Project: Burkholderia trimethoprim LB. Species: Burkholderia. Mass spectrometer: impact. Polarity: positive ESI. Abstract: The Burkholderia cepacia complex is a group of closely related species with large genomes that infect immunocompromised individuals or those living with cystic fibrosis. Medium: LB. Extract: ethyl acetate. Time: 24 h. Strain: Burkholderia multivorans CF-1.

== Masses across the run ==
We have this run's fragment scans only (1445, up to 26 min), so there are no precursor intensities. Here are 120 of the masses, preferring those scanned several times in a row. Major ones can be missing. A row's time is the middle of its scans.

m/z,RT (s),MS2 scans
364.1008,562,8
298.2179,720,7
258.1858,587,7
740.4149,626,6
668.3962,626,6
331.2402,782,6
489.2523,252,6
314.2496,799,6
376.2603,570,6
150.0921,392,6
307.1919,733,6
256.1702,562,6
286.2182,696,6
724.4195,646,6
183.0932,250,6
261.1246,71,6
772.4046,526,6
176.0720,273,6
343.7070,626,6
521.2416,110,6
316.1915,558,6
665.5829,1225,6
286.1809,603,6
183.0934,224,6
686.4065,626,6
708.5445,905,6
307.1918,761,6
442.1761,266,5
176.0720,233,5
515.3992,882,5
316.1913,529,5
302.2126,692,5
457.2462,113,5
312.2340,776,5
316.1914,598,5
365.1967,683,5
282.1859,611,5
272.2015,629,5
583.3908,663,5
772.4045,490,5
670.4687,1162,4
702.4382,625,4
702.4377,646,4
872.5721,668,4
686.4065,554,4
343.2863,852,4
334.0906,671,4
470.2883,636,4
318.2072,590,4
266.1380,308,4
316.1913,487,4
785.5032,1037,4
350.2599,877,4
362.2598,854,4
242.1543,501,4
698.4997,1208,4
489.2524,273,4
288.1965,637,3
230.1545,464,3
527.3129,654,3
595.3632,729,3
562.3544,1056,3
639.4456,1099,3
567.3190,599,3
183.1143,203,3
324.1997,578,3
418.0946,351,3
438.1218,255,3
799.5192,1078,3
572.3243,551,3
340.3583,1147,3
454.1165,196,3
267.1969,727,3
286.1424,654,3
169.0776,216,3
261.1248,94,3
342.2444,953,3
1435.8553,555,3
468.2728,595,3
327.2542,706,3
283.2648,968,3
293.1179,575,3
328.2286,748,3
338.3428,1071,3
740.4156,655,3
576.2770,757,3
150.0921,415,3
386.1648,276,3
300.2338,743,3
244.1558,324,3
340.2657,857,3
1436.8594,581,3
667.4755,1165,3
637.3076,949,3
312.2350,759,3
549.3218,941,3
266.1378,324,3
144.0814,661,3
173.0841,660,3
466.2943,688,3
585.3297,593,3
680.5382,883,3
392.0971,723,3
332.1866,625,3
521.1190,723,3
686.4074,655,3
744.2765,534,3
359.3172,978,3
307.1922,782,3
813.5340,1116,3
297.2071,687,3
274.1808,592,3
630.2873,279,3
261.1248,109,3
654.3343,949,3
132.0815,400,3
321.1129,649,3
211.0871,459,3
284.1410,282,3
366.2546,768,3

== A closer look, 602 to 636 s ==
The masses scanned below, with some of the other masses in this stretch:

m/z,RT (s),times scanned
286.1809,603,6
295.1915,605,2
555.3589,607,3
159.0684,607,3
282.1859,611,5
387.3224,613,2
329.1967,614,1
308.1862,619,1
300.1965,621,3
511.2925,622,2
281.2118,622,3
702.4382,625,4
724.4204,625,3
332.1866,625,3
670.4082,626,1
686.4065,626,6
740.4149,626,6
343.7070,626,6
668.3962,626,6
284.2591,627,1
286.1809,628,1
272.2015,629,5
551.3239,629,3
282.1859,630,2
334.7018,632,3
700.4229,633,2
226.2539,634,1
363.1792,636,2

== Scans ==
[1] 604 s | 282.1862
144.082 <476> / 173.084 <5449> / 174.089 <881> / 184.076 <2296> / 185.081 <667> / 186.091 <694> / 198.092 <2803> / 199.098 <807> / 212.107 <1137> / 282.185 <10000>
Best formula C19H23NO as [M+H]+; not identified further.
Peak formulas, by exact mass: 282.185: C19H24NO+ precursor; 212.107: C14H14NO+ (C5H10 lost); 198.092: C13H12NO+ (C6H12 lost); 186.091: C12H12NO+ (C7H12 lost); 184.076: C12H10NO+ (C7H14 lost); 144.082: C10H10N+

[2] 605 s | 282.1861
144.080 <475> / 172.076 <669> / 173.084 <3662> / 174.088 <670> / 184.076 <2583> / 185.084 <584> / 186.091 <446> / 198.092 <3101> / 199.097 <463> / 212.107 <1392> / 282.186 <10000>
Formula C19H23NO ([M+H]+), rings plus double bonds: 9. No structure assigned.
Peak formulas, by exact mass: 282.186: C19H24NO+ precursor; 212.107: C14H14NO+ (C5H10 lost); 198.092: C13H12NO+ (C6H12 lost); 186.091: C12H12NO+ (C7H12 lost); 184.076: C12H10NO+ (C7H14 lost); 172.076: C11H10NO+; 144.080: C10H10N+

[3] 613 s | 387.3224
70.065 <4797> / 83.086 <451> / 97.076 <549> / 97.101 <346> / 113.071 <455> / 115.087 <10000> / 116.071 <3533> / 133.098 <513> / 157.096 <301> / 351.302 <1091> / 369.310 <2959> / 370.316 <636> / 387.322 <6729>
Level 3: C21H42N2O4 | [M+H]+ | 3-hydroxyhexadecanoyl ornithine or isomer | C(CCCCCCCCCCC)CC(O)CC(=O)NC(CCCN)C(=O)O Could also be (3-hydroxypentadecanoyl)lysine.
Peak formulas, by exact mass: 387.322: C21H43N2O4+ precursor; 369.310: C21H41N2O3+ (H2O lost); 351.302: C21H39N2O2+ (2 H2O lost); 133.098: C5H13N2O2+; 116.071: C5H10NO2+; 115.087: C5H11N2O+; 113.071: C5H9N2O+; 97.101: C7H13+; 83.086: C6H11+; 70.065: C4H8N+

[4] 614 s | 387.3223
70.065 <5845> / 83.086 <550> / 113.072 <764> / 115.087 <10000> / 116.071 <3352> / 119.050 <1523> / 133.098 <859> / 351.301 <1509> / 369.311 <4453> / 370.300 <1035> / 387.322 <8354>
Level 3: C21H42N2O4 | [M+H]+ | 3-hydroxyhexadecanoyl ornithine or isomer | CCCCCCCCCCCCCC(O)CC(=O)NC(CCCN)C(=O)O Chain isomers are possible.
Peak formulas, by exact mass: 387.322: C21H43N2O4+ precursor; 369.311: C21H41N2O3+ (H2O lost); 351.301: C21H39N2O2+ (2 H2O lost); 133.098: C5H13N2O2+; 116.071: C5H10NO2+; 115.087: C5H11N2O+; 113.072: C5H9N2O+; 83.086: C6H11+; 70.065: C4H8N+

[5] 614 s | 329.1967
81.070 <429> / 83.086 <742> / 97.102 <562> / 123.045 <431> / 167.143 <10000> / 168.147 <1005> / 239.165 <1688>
Ion formula probably C17H29O6+. Estimated probability 0.64.
Peak formulas, by exact mass: 239.165: C14H23O3+ (C3H6O3 lost); 167.143: C11H19O+; 123.045: C7H7O2+; 97.102: C7H13+; 83.086: C6H11+; 81.070: C6H9+

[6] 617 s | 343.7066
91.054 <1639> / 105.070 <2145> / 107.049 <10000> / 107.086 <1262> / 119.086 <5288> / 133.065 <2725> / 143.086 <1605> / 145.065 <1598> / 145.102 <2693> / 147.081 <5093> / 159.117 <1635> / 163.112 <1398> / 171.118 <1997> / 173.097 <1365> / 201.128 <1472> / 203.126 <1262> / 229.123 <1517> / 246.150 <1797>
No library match. No formula scored well. Small ions: 143.086 C11H11+, 105.070 C8H9+.

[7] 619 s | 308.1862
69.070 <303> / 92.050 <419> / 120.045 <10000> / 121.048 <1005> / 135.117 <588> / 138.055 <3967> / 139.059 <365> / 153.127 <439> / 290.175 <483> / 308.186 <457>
Ion formula probably C17H26NO4+. Estimated probability 0.65.
Peak formulas, by exact mass: 308.186: C17H26NO4+ precursor; 290.175: C17H24NO3+ (H2O lost); 153.127: C10H17O+; 138.055: C7H8NO2+; 135.117: C10H15+; 120.045: C7H6NO+; 92.050: C6H6N+

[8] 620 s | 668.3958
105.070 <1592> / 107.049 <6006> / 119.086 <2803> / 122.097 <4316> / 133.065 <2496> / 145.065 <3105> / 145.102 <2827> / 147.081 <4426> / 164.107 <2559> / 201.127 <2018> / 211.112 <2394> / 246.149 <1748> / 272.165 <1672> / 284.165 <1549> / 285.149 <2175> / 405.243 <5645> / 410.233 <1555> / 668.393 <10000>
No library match. Tentative formulas, best first: C35H59NO9P+, score 0.59; C42H54NO6+, score 0.17. Top candidate: [M+H]+ of C35H58NO9P. If C35H59NO9P+: fragments: 410.233 C18H37NO7P+, 405.243 C20H38O6P+, 246.149 C15H20NO2+, 211.112 C15H15O+, 201.127 C14H17O+, 164.107 C10H14NO+, 147.081 C10H11O+, 145.102 C11H13+, 145.065 C10H9O+, 133.065 C9H9O+, 122.097 C8H12N+, 119.086 C9H11+, 107.049 C7H7O+, 105.070 C8H9+.

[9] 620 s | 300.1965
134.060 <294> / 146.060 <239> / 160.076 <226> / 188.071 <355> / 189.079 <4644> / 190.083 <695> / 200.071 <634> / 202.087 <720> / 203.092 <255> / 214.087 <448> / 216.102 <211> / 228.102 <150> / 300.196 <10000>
Ion C19H26NO2+, likely [M+H]+ of C19H25NO2; structure open. Estimated probability 0.99. Class: Quinolines and derivatives.
Peak formulas, by exact mass: 300.196: C19H26NO2+ precursor; 216.102: C13H14NO2+ (C6H12 lost); 214.087: C13H12NO2+ (C6H14 lost); 202.087: C12H12NO2+ (C7H14 lost); 200.071: C12H10NO2+; 188.071: C11H10NO2+; 160.076: C10H10NO+; 146.060: C9H8NO+; 134.060: C8H8NO+

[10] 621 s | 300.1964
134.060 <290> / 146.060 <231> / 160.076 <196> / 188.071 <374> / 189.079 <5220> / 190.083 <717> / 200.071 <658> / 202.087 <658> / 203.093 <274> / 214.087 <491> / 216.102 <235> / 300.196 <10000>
Ion C19H26NO2+, likely [M+H]+ of C19H25NO2; structure open. Estimated probability 0.99.
Peak formulas, by exact mass: 300.196: C19H26NO2+ precursor; 216.102: C13H14NO2+ (C6H12 lost); 214.087: C13H12NO2+ (C6H14 lost); 202.087: C12H12NO2+ (C7H14 lost); 200.071: C12H10NO2+; 188.071: C11H10NO2+; 146.060: C9H8NO+; 134.060: C8H8NO+

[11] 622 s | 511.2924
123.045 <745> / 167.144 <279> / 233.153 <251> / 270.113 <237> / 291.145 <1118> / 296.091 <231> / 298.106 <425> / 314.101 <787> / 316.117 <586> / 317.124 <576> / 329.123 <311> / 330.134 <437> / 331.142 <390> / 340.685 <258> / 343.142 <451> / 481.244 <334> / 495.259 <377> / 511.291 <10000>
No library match. Tentative formulas, best first: C27H43O9+, score 0.18.

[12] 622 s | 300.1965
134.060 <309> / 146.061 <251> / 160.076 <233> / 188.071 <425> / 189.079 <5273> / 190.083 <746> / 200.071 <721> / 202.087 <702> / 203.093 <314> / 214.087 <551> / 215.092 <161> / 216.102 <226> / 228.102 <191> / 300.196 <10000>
Ion C19H26NO2+, likely [M+H]+ of C19H25NO2; structure open. Estimated probability 0.99.
Peak formulas, by exact mass: 300.196: C19H26NO2+ precursor; 216.102: C13H14NO2+ (C6H12 lost); 214.087: C13H12NO2+ (C6H14 lost); 202.087: C12H12NO2+ (C7H14 lost); 200.071: C12H10NO2+; 188.071: C11H10NO2+; 160.076: C10H10NO+; 146.061: C9H8NO+; 134.060: C8H8NO+

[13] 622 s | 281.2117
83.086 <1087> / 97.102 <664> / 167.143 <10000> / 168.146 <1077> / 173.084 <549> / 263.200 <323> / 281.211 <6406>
Ion C17H29O3+, likely [M+H]+ of C17H28O3; structure open. Estimated probability 0.72.
Peak formulas, by exact mass: 281.211: C17H29O3+ precursor; 167.143: C11H19O+; 97.102: C7H13+; 83.086: C6H11+

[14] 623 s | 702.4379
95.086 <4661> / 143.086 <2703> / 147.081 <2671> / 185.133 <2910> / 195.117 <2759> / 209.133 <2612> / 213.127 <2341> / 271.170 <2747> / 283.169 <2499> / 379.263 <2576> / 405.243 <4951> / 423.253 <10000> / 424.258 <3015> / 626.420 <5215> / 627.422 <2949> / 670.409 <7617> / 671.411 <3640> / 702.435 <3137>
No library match. Tentative formulas, best first: C36H65NO10P+, score 0.25. Precursor loses CH4O to 670.409.

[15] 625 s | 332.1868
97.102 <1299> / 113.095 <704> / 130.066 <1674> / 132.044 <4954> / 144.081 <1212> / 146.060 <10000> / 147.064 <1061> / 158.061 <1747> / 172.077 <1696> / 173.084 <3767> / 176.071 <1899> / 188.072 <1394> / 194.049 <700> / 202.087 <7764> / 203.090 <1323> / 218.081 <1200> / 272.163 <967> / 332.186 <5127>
Composition C19H26NO4+; not identified further. Estimated probability 0.98.
Peak formulas, by exact mass: 332.186: C19H26NO4+ precursor; 272.163: C17H22NO2+ (C2H4O2 lost); 218.081: C12H12NO3+; 202.087: C12H12NO2+; 188.072: C11H10NO2+; 176.071: C10H10NO2+; 172.077: C11H10NO+; 158.061: C10H8NO+; 146.060: C9H8NO+; 144.081: C10H10N+; 132.044: C8H6NO+; 130.066: C9H8N+; 113.095: C7H13O+; 97.102: C7H13+

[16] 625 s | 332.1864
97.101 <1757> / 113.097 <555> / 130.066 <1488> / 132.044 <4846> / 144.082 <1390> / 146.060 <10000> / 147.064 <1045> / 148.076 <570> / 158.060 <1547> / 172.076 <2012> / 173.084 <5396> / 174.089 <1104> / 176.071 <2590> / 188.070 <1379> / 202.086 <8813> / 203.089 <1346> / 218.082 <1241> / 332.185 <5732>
Composition C19H26NO4+; not identified further. Estimated probability 0.98.
Peak formulas, by exact mass: 332.185: C19H26NO4+ precursor; 218.082: C12H12NO3+; 202.086: C12H12NO2+; 188.070: C11H10NO2+; 176.071: C10H10NO2+; 172.076: C11H10NO+; 158.060: C10H8NO+; 148.076: C9H10NO+; 146.060: C9H8NO+; 144.082: C10H10N+; 132.044: C8H6NO+; 130.066: C9H8N+; 113.097: C7H13O+; 97.101: C7H13+

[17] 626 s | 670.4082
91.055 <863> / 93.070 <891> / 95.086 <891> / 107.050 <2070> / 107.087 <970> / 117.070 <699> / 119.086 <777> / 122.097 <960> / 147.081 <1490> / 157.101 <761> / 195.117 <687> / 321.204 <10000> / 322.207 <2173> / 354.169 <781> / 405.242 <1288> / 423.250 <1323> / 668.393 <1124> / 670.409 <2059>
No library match. No formula scored well. Small ions: 122.097 C8H12N+, 107.087 C8H11+, 91.055 C7H7+.

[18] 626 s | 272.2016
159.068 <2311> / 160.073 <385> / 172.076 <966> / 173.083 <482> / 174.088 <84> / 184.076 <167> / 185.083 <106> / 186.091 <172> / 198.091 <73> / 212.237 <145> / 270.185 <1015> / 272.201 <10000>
[M+H]+ of C18H25NO; best candidate, uncertain: 2-Nonylquinolin-4(1h)-One, CCCCCCCCCc1cc(=O)c2ccccc2[nH]1. Estimated probability 0.65. Class: Quinolines and derivatives.
Structure candidates for C18H25NO [M+H]+, most likely first: 2-Nonylquinolin-4(1h)-One, CCCCCCCCCc1cc(=O)c2ccccc2[nH]1 0.65; 3-methyl-2-octyl-1H-quinolin-4-one, CCCCCCCCc1[nH]c2ccccc2c(=O)c1C 0.04; something else 0.31
Peak formulas, by exact mass: 272.201: C18H26NO+ precursor; 186.091: C12H12NO+ (C6H14 lost); 172.076: C11H10NO+

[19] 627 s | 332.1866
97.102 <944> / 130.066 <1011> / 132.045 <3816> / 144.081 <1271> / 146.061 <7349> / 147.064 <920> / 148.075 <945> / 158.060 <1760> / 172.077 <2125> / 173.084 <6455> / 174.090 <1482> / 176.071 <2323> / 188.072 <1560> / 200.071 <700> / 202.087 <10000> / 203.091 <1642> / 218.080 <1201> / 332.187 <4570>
Composition C19H26NO4+; not identified further. Estimated probability 0.98.
Peak formulas, by exact mass: 332.187: C19H26NO4+ precursor; 218.080: C12H12NO3+; 202.087: C12H12NO2+; 200.071: C12H10NO2+; 188.072: C11H10NO2+; 176.071: C10H10NO2+; 172.077: C11H10NO+; 158.060: C10H8NO+; 148.075: C9H10NO+; 146.061: C9H8NO+; 144.081: C10H10N+; 132.045: C8H6NO+; 130.066: C9H8N+; 97.102: C7H13+

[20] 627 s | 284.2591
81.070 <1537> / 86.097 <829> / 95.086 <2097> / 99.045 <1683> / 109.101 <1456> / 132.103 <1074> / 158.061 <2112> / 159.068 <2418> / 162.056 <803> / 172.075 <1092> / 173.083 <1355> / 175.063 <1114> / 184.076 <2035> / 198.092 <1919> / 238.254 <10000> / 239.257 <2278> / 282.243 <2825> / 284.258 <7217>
Ion C17H34NO2+, likely [M+H]+ of C17H33NO2; structure open. Estimated probability 0.95. Class: Carboxylic acids and derivatives.
Structure candidates for C17H33NO2 [M+H]+, most likely first: CCCCCCCCC=CCNC(CC(C)C)C(=O)O 0.24; CCCCCCCCC=CCNC(C(=O)O)C(C)CC 0.18; something else 0.58
Peak formulas, by exact mass: 284.258: C17H34NO2+ precursor; 238.254: C16H32N+ (CH2O2 lost); 132.103: C6H14NO2+; 109.101: C8H13+; 99.045: C5H7O2+; 95.086: C7H11+; 86.097: C5H12N+; 81.070: C6H9+

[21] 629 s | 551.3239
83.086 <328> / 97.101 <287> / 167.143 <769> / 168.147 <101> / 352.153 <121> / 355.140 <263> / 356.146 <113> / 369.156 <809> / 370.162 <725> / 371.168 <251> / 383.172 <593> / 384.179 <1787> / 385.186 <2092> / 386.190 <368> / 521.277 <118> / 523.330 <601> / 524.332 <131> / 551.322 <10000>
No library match. Tentative formulas, best first: C30H47O9+, score 0.25. Precursor loses CO to 523.330. Small ions: 97.101 C7H13+, 83.086 C6H11+.

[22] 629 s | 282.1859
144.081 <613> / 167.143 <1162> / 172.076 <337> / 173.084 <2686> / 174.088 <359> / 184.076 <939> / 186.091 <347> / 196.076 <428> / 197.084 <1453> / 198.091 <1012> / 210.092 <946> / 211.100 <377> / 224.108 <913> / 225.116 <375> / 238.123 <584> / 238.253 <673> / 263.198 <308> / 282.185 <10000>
Best formula C19H23NO as [M+H]+; not identified further.
Peak formulas, by exact mass: 282.185: C19H24NO+ precursor; 238.123: C16H16NO+ (C3H8 lost); 224.108: C15H14NO+ (C4H10 lost); 210.092: C14H12NO+ (C5H12 lost); 198.091: C13H12NO+ (C6H12 lost); 196.076: C13H10NO+ (C6H14 lost); 186.091: C12H12NO+ (C7H12 lost); 184.076: C12H10NO+ (C7H14 lost); 172.076: C11H10NO+; 167.143: C11H19O+; 144.081: C10H10N+

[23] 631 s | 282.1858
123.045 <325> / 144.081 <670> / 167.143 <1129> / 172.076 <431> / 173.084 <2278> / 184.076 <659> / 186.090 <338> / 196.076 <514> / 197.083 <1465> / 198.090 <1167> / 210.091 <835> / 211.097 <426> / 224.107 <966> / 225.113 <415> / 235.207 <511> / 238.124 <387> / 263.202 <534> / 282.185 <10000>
Ion C19H24NO+, likely [M+H]+ of C19H23NO; structure open. Estimated probability 0.81. Class: Quinolines and derivatives.
Structure candidates for C19H23NO [M+H]+, most likely first: 3-methyl-2-[(1E,3E)-nona-1,3-dienyl]-1H-quinolin-4-one, CCCCCC=CC=Cc1[nH]c2ccccc2c(=O)c1C 0.47; CCCCCC=CC=Cc1cc(=O)c2ccccc2n1C (in silico) 0.03; something else 0.50
Peak formulas, by exact mass: 282.185: C19H24NO+ precursor; 238.124: C16H16NO+ (C3H8 lost); 224.107: C15H14NO+ (C4H10 lost); 210.091: C14H12NO+ (C5H12 lost); 198.090: C13H12NO+ (C6H12 lost); 196.076: C13H10NO+ (C6H14 lost); 184.076: C12H10NO+ (C7H14 lost); 172.076: C11H10NO+; 167.143: C11H19O+; 144.081: C10H10N+

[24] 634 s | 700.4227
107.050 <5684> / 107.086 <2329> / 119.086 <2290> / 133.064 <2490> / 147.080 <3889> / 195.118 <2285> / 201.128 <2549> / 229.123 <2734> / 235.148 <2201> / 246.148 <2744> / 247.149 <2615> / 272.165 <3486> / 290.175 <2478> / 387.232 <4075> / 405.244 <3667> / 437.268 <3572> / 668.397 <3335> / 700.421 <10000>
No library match. Tentative formulas, best first: C43H58NO7+, score 0.35. Precursor loses CH4O to 668.397. Small ions: 107.086 C8H11+.

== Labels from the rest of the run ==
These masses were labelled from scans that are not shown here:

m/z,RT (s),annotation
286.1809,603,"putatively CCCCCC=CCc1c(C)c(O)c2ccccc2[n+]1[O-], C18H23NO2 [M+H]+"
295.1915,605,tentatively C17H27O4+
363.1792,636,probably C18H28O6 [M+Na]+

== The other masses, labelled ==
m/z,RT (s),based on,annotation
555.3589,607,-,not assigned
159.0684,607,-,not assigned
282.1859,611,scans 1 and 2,probably C19H23NO [M+H]+
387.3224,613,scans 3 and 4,"tentatively 3-hydroxyhexadecanoyl ornithine or an isomer, C21H42N2O4 [M+H]+"
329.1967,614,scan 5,tentatively C17H29O6+
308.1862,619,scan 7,tentatively C17H26NO4+
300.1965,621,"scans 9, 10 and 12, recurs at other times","probably C19H25NO2 [M+H]+ (perhaps background, or a peak's tail)"
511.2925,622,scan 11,not assigned
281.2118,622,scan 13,probably C17H28O3 [M+H]+
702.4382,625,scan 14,not assigned
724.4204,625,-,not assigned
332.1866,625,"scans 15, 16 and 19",C19H26NO4+
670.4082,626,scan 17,not assigned
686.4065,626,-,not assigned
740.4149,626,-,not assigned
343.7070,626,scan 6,not assigned
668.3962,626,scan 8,not assigned
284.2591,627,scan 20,probably C17H33NO2 [M+H]+
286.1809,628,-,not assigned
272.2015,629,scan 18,"tentatively 2-Nonylquinolin-4(1h)-One, C18H25NO [M+H]+"
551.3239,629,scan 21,not assigned
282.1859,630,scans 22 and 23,probably C19H23NO [M+H]+
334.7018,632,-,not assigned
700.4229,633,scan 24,not assigned
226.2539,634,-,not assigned